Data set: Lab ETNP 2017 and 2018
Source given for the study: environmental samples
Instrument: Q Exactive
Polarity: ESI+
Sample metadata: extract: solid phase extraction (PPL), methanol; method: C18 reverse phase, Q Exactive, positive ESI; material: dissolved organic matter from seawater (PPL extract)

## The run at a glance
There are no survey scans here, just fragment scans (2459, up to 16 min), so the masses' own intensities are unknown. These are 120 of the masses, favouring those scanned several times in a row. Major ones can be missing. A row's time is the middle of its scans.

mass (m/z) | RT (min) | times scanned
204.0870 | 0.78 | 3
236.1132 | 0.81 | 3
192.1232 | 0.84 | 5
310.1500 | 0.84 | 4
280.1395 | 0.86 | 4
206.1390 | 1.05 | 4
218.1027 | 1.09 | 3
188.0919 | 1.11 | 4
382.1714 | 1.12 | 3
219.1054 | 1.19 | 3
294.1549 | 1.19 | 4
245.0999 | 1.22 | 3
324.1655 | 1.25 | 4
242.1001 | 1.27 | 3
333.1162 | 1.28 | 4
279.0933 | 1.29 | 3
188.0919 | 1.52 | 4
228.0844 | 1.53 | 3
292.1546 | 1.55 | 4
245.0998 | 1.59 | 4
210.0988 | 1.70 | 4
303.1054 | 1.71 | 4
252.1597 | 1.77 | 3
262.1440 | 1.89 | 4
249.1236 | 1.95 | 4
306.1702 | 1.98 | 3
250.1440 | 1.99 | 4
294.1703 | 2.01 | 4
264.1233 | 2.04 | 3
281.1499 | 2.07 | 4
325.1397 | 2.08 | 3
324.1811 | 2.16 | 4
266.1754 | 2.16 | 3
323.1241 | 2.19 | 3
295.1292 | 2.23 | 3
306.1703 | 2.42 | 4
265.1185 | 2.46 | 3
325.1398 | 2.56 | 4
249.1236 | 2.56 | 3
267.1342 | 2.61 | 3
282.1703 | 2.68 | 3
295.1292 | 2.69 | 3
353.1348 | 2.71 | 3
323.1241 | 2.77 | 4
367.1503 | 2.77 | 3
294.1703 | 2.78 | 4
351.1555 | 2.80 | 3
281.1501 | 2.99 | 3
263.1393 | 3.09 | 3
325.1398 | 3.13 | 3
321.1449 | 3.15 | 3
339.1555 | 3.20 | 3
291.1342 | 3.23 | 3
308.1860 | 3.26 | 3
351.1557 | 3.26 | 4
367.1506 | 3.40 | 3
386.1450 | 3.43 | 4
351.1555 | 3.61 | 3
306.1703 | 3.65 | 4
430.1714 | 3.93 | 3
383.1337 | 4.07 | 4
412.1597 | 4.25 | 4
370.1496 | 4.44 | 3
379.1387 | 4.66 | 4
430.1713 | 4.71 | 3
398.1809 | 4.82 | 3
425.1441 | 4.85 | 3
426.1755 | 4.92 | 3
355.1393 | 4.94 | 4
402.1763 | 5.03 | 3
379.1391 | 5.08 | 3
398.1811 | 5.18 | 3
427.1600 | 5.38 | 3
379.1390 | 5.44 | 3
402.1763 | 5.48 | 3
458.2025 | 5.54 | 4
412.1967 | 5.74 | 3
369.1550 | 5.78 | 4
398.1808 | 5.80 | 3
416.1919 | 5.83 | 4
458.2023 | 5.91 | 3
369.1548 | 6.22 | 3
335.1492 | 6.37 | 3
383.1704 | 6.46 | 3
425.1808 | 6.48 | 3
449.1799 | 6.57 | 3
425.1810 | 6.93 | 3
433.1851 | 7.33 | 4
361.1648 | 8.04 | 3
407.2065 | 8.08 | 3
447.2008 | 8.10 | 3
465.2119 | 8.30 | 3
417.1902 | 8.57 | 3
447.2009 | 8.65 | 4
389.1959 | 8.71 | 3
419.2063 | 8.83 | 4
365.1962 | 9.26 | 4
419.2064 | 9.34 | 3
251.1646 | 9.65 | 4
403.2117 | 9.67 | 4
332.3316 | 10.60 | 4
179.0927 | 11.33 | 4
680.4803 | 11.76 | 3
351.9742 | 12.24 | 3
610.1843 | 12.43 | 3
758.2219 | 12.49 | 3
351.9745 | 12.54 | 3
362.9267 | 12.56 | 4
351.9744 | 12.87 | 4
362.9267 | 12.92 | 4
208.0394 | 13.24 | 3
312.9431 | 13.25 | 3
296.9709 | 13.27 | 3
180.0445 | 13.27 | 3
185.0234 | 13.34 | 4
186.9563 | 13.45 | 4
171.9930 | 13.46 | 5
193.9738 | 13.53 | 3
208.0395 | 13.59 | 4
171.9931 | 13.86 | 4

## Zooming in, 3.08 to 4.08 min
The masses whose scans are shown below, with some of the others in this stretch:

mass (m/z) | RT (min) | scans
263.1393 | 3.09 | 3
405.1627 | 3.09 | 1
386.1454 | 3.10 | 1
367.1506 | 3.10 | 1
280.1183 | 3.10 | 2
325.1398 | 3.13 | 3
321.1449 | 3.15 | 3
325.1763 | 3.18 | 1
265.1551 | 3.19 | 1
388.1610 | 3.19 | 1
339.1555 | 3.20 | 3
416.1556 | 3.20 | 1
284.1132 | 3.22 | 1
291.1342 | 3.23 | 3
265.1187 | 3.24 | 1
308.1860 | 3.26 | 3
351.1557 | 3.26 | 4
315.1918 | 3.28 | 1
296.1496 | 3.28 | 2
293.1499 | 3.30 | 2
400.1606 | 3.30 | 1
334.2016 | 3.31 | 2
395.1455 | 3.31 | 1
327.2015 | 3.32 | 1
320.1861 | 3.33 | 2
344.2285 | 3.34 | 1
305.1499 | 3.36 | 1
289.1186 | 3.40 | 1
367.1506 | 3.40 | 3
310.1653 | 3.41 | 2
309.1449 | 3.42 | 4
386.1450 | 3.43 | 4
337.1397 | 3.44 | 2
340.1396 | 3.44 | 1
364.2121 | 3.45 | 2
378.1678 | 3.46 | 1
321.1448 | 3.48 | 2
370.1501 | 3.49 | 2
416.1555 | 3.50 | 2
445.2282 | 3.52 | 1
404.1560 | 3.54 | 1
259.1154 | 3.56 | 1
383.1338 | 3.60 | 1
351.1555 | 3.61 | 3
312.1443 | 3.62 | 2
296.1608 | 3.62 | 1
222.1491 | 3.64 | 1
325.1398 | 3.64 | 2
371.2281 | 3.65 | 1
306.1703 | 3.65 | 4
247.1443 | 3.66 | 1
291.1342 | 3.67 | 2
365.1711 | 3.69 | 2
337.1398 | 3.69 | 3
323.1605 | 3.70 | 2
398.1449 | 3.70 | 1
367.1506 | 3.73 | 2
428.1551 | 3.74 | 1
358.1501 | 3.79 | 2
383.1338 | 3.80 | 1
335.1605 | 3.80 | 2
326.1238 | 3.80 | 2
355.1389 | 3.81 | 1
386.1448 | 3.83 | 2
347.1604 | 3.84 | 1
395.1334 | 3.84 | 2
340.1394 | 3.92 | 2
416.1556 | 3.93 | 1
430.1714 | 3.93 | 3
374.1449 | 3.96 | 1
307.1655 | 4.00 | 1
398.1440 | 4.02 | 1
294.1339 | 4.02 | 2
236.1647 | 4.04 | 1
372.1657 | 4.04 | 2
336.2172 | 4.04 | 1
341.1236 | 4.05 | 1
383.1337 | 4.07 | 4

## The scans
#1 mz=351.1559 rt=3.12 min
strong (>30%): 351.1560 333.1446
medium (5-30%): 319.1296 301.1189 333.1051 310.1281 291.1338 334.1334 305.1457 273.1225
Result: Tentative composition C17H23N2O6+. Estimated probability 0.85.
Fragment ions: m/z 351.1560 C17H23N2O6+ (precursor); m/z 333.1446 C17H21N2O5+; m/z 319.1296 C16H19N2O5+; m/z 310.1281 C15H20NO6+; m/z 301.1189 C16H17N2O4+; m/z 291.1338 C15H19N2O4+

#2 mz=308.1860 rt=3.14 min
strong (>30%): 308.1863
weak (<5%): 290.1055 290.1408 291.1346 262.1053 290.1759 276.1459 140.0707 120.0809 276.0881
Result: Composition C17H26NO4+; not identified further. This scan alone may not settle the call.

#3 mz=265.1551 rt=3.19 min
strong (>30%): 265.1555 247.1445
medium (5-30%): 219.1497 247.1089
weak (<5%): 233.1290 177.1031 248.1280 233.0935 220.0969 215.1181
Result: Composition C14H21N2O3+; not identified further. Estimated probability 1.00.
Fragment ions: m/z 265.1555 C14H21N2O3+ (precursor); m/z 247.1445 C14H19N2O2+; m/z 219.1497 C13H19N2O+

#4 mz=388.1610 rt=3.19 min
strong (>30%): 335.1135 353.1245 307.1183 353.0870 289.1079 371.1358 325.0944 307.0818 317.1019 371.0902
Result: C17H26NO9+; most likely C17H22O9 as [M+NH4]+. No structure assigned. Estimated probability 0.97.
Fragment ions: m/z 353.1245 C17H21O8+; m/z 335.1135 C17H19O7+; m/z 317.1019 C17H17O6+; m/z 307.1183 C16H19O6+; m/z 307.0818 C15H15O7+; m/z 289.1079 C16H17O5+

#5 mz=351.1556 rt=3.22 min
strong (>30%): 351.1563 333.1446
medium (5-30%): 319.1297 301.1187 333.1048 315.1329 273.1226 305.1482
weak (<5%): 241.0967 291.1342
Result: Tentative composition C17H23N2O6+. Estimated probability 0.85.
Fragment ions: m/z 351.1563 C17H23N2O6+ (precursor); m/z 333.1446 C17H21N2O5+; m/z 319.1297 C16H19N2O5+; m/z 301.1187 C16H17N2O4+; m/z 291.1342 C15H19N2O4+; m/z 241.0967 C14H13N2O2+

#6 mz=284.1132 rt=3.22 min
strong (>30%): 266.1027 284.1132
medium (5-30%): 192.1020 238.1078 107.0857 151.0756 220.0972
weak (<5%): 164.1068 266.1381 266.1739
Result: C13H18NO6+; most likely C13H17NO6 as [M+H]+. No structure assigned. Estimated probability 0.95.
Fragment ions: m/z 284.1132 C13H18NO6+ (precursor); m/z 266.1027 C13H16NO5+; m/z 238.1078 C12H16NO4+; m/z 220.0972 C12H14NO3+; m/z 192.1020 C11H14NO2+; m/z 164.1068 C10H14NO+; m/z 151.0756 C9H11O2+; m/z 107.0857 C8H11+

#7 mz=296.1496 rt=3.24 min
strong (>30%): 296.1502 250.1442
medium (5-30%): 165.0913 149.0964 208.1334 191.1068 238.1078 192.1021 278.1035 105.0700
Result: C15H22NO5+; most likely C15H21NO5 as [M+H]+. No structure assigned. Estimated probability 0.90.
Fragment ions: m/z 296.1502 C15H22NO5+ (precursor); m/z 250.1442 C14H20NO3+; m/z 238.1078 C12H16NO4+; m/z 208.1334 C12H18NO2+; m/z 192.1021 C11H14NO2+; m/z 191.1068 C12H15O2+; m/z 165.0913 C10H13O2+; m/z 149.0964 C10H13O+; m/z 105.0700 C8H9+

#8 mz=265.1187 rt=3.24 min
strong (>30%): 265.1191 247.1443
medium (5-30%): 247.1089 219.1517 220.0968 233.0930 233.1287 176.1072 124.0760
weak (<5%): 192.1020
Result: Composition C13H17N2O4+; not identified further.

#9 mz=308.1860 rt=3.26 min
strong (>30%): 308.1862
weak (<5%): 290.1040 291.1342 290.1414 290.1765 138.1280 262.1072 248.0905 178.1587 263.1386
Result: Tentative composition C17H26NO4+.

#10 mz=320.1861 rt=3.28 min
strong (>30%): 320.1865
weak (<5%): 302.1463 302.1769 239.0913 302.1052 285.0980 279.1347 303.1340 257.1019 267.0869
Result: Tentative composition C18H26NO4+.

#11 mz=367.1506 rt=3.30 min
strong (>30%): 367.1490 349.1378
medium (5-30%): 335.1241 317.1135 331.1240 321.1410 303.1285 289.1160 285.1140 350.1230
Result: C17H23N2O7+; most likely C17H22N2O7 as [M+H]+. No structure assigned. This scan alone may not settle the call. Estimated probability 0.74.
Fragment ions: m/z 367.1490 C17H23N2O7+ (precursor); m/z 350.1230 C17H20NO7+; m/z 335.1241 C16H19N2O6+; m/z 317.1135 C16H17N2O5+; m/z 289.1160 C12H19NO7+•

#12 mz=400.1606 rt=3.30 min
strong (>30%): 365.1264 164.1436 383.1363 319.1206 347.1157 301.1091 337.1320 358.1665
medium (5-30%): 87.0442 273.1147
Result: Tentative composition C18H26NO9+. This ion alone may not settle the call.

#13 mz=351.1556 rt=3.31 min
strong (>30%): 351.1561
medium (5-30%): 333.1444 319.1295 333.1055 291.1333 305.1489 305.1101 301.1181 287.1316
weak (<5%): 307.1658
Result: Tentative composition C17H23N2O6+. Estimated probability 0.85.
Fragment ions: m/z 351.1561 C17H23N2O6+ (precursor); m/z 333.1444 C17H21N2O5+; m/z 319.1295 C16H19N2O5+; m/z 307.1658 C16H23N2O4+; m/z 305.1489 C16H21N2O4+; m/z 301.1181 C16H17N2O4+; m/z 291.1333 C15H19N2O4+

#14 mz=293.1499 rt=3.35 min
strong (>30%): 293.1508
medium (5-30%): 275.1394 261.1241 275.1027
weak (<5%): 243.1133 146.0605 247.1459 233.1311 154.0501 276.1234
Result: Tentative composition C15H21N2O4+. Possibly formed in the source. Estimated probability 0.65.
Fragment ions: m/z 293.1508 C15H21N2O4+ (precursor); m/z 276.1234 C15H18NO4+; m/z 275.1394 C15H19N2O3+; m/z 261.1241 C14H17N2O3+; m/z 243.1133 C14H15N2O2+; m/z 154.0501 C7H8NO3+; m/z 146.0605 C9H8NO+

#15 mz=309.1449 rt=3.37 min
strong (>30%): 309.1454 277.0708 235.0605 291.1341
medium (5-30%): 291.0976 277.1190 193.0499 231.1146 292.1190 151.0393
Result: Composition C15H21N2O5+; not identified further. Estimated probability 0.99.
Fragment ions: m/z 309.1454 C15H21N2O5+ (precursor); m/z 292.1190 C15H18NO5+; m/z 291.1341 C15H19N2O4+; m/z 277.1190 C14H17N2O4+; m/z 235.0605 C12H11O5+; m/z 193.0499 C10H9O4+; m/z 151.0393 C8H7O3+

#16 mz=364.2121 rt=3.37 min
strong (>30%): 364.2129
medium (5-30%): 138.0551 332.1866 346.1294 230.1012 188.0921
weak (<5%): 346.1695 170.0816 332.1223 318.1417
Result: C20H30NO5+; most likely C20H29NO5 as [M+H]+. No structure assigned. Estimated probability 0.86.
Fragment ions: m/z 364.2129 C20H30NO5+ (precursor); m/z 332.1866 C19H26NO4+; m/z 188.0921 C8H14NO4+; m/z 170.0816 C8H12NO3+; m/z 138.0551 C7H8NO2+

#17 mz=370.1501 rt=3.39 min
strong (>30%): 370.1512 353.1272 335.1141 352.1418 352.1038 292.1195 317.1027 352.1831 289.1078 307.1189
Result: Tentative composition C17H24NO8+.

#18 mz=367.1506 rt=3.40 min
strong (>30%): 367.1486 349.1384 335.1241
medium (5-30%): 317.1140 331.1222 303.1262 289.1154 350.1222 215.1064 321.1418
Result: Composition C17H23N2O7+; not identified further. This scan alone may not settle the call.

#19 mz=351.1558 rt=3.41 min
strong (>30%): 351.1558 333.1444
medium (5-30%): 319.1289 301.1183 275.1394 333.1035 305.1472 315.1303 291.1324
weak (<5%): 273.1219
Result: C17H23N2O6+; most likely C17H22N2O6 as [M+H]+. No structure assigned. This scan alone may not settle the call. Estimated probability 0.74.
Fragment ions: m/z 351.1558 C17H23N2O6+ (precursor); m/z 333.1444 C17H21N2O5+; m/z 319.1289 C16H19N2O5+; m/z 301.1183 C16H17N2O4+; m/z 275.1394 C15H19N2O3+; m/z 273.1219 C12H19NO6+•
Structure candidates for C17H22N2O6 [M+H]+, most likely first: NC1C2C(CC(=O)O)OCC=C3CN4CCC1(C(=O)C(=O)O)C4CC32 0.13; something else 0.87

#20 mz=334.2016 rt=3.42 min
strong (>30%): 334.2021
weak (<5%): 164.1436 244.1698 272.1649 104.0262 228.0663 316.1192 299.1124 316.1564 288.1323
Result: C19H28NO4+; most likely C19H27NO4 as [M+H]+. No structure assigned. Estimated probability 0.76.
Fragment ions: m/z 334.2021 C19H28NO4+ (precursor); m/z 272.1649 C17H22NO2+; m/z 244.1698 C16H22NO+; m/z 164.1436 C11H18N+; m/z 104.0262 C7H4O+•

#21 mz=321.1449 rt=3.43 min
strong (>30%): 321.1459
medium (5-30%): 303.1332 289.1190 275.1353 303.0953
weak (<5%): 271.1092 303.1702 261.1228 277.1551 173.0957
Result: Composition C16H21N2O5+; not identified further. Estimated probability 0.96.
Fragment ions: m/z 321.1459 C16H21N2O5+ (precursor); m/z 289.1190 C15H17N2O4+; m/z 277.1551 C15H21N2O3+; m/z 261.1228 C14H17N2O3+

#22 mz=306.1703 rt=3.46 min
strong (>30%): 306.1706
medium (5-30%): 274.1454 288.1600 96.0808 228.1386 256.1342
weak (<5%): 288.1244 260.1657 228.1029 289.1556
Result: C17H24NO4+; most likely C17H23NO4 as [M+H]+. No structure assigned. Estimated probability 0.87.
Fragment ions: m/z 306.1706 C17H24NO4+ (precursor); m/z 288.1600 C17H22NO3+; m/z 260.1657 C16H22NO2+; m/z 256.1342 C16H18NO2+; m/z 228.1386 C15H18NO+; m/z 228.1029 C14H14NO2+; m/z 96.0808 C6H10N+

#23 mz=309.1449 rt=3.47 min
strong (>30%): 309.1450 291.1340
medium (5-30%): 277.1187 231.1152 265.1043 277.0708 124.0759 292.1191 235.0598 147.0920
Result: Tentative composition C15H21N2O5+. Estimated probability 0.76.
Fragment ions: m/z 309.1450 C15H21N2O5+ (precursor); m/z 292.1191 C15H18NO5+; m/z 291.1340 C15H19N2O4+; m/z 277.1187 C14H17N2O4+; m/z 235.0598 C12H11O5+; m/z 147.0920 C9H11N2+; m/z 124.0759 C7H10NO+

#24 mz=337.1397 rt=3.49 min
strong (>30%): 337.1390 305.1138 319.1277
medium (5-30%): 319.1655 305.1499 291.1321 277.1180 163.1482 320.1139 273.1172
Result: Tentative composition C16H21N2O6+. Estimated probability 0.76.
Fragment ions: m/z 337.1390 C16H21N2O6+ (precursor); m/z 320.1139 C16H18NO6+; m/z 305.1138 C15H17N2O5+; m/z 277.1180 C14H17N2O4+; m/z 163.1482 C12H19+

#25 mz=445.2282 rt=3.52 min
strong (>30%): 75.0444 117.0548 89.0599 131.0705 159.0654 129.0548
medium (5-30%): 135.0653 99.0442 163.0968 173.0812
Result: C18H37O12+; most likely C18H36O12 as [M+H]+. No structure assigned. Estimated probability 0.77.
Fragment ions: m/z 173.0812 C8H13O4+; m/z 163.0968 C7H15O4+; m/z 159.0654 C7H11O4+; m/z 135.0653 C5H11O4+; m/z 131.0705 C6H11O3+; m/z 129.0548 C6H9O3+; m/z 117.0548 C5H9O3+; m/z 99.0442 C5H7O2+; m/z 89.0599 C4H9O2+; m/z 75.0444 C3H7O2+

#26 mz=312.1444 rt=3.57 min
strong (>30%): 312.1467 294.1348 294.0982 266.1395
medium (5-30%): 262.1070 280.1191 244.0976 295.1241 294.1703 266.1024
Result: C15H22NO6+; most likely C15H21NO6 as [M+H]+. No structure assigned. Estimated probability 0.76.
Fragment ions: m/z 312.1467 C15H22NO6+ (precursor); m/z 294.1348 C15H20NO5+; m/z 280.1191 C14H18NO5+; m/z 266.1395 C14H20NO4+; m/z 266.1024 C13H16NO5+; m/z 262.1070 C14H16NO4+; m/z 244.0976 C14H14NO3+

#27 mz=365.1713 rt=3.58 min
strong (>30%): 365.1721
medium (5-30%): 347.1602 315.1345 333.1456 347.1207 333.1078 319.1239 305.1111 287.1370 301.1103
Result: Tentative composition C18H25N2O6+. This ion alone may not settle the call.

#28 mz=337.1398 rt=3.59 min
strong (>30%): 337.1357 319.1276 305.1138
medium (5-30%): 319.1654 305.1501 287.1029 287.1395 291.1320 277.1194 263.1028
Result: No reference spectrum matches. No confident formula. Neutral losses: CH4O to 305.1138, C2H4O2 to 277.1194.

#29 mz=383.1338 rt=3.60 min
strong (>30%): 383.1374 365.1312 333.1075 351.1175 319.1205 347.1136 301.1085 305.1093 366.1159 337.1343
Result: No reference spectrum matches. No confident formula. Neutral losses: 2 H2O to 347.1136.

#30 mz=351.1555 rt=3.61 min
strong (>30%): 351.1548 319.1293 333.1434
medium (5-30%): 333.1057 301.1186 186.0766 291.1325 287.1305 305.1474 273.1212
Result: Tentative composition C17H23N2O6+.

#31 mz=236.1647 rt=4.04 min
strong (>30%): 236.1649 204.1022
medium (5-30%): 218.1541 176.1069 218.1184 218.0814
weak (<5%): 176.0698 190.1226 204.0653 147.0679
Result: Tentative composition C14H22NO2+.

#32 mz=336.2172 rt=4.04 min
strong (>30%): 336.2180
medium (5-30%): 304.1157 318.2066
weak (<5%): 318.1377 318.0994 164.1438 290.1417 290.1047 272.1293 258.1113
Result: Tentative composition C19H30NO4+. This scan alone may not settle the call.

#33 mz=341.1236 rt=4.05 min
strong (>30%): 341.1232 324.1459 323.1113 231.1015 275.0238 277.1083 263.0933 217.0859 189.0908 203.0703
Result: Tentative composition C16H21O8+. Estimated probability 0.51.
Fragment ions: m/z 341.1232 C16H21O8+ (precursor); m/z 277.1083 C15H17O5+; m/z 231.1015 C14H15O3+; m/z 217.0859 C13H13O3+; m/z 203.0703 C12H11O3+; m/z 189.0908 C12H13O2+

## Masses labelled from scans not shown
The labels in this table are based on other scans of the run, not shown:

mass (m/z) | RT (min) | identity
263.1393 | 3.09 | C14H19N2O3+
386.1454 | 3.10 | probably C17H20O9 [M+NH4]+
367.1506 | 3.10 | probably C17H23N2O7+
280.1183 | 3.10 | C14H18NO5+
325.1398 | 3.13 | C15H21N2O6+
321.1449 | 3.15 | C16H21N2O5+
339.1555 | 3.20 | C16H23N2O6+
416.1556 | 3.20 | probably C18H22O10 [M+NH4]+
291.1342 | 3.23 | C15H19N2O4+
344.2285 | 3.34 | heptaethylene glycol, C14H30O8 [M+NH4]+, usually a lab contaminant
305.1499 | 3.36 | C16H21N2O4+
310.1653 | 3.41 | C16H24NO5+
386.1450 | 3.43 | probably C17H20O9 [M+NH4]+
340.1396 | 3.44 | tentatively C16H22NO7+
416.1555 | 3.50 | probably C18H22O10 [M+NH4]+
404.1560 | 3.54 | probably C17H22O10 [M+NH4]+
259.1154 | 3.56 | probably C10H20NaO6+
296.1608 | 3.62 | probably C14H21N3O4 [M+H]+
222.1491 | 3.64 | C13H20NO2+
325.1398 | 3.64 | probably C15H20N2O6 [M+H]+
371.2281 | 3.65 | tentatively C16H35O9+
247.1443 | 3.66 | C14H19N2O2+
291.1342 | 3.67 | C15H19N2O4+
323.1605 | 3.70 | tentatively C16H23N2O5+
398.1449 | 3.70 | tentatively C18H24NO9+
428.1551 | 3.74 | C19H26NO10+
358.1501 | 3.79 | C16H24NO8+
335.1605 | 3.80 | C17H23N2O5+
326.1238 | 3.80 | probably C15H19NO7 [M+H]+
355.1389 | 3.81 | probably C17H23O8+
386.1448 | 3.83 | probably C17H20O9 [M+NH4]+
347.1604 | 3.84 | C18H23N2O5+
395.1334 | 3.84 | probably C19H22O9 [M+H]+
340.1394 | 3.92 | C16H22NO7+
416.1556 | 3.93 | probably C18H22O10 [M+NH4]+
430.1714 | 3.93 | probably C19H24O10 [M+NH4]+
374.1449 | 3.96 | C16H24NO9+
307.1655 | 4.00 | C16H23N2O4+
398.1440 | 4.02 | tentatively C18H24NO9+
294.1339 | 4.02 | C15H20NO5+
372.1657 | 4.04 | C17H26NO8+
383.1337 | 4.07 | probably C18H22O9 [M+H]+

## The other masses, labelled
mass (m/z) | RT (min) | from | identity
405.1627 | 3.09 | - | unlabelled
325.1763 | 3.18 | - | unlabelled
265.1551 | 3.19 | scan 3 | C14H21N2O3+
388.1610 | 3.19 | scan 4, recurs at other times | probably C17H22O9 [M+NH4]+ (perhaps background, or a peak's tail)
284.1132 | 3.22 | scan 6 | probably C13H17NO6 [M+H]+
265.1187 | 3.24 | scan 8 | probably C13H17N2O4+
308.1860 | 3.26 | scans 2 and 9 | probably C17H26NO4+
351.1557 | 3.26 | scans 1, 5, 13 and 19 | probably C17H22N2O6 [M+H]+
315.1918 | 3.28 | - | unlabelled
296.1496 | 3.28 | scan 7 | probably C15H21NO5 [M+H]+
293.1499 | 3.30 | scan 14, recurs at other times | tentatively C15H21N2O4+ (perhaps background, or a peak's tail)
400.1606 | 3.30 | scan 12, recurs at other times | tentatively C18H26NO9+ (perhaps background, or a peak's tail)
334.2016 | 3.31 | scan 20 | probably C19H27NO4 [M+H]+
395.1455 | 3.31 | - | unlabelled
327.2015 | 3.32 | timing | probably [M+H]+ of the molecule that gives 344.2285 (heptaethylene glycol), usually a lab contaminant
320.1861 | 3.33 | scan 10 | tentatively C18H26NO4+
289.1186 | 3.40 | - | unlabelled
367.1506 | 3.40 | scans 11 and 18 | probably C17H22N2O7 [M+H]+
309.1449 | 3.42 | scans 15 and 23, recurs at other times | C15H21N2O5+ (perhaps background, or a peak's tail)
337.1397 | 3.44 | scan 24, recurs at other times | tentatively C16H21N2O6+ (perhaps background, or a peak's tail)
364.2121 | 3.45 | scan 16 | probably C20H29NO5 [M+H]+
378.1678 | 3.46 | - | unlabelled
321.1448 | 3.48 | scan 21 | C16H21N2O5+
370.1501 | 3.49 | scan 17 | tentatively C17H24NO8+
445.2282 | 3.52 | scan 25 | probably C18H36O12 [M+H]+
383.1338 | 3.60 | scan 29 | unlabelled
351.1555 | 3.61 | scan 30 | tentatively C17H23N2O6+
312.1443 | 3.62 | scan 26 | probably C15H21NO6 [M+H]+
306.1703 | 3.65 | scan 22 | probably C17H23NO4 [M+H]+
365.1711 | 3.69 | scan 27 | tentatively C18H25N2O6+
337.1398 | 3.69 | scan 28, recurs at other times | unlabelled (perhaps background, or a peak's tail)
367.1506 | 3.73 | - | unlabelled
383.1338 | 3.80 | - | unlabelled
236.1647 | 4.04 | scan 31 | tentatively C14H22NO2+
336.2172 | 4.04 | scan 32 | tentatively C19H30NO4+
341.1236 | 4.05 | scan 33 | tentatively C16H21O8+

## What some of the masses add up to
- At 3.34 min, 2 masses probably come from one molecule, heptaethylene glycol (C14H30O8), usually a lab contaminant: 344.2285 [M+NH4]+ and 327.2015 [M+H]+.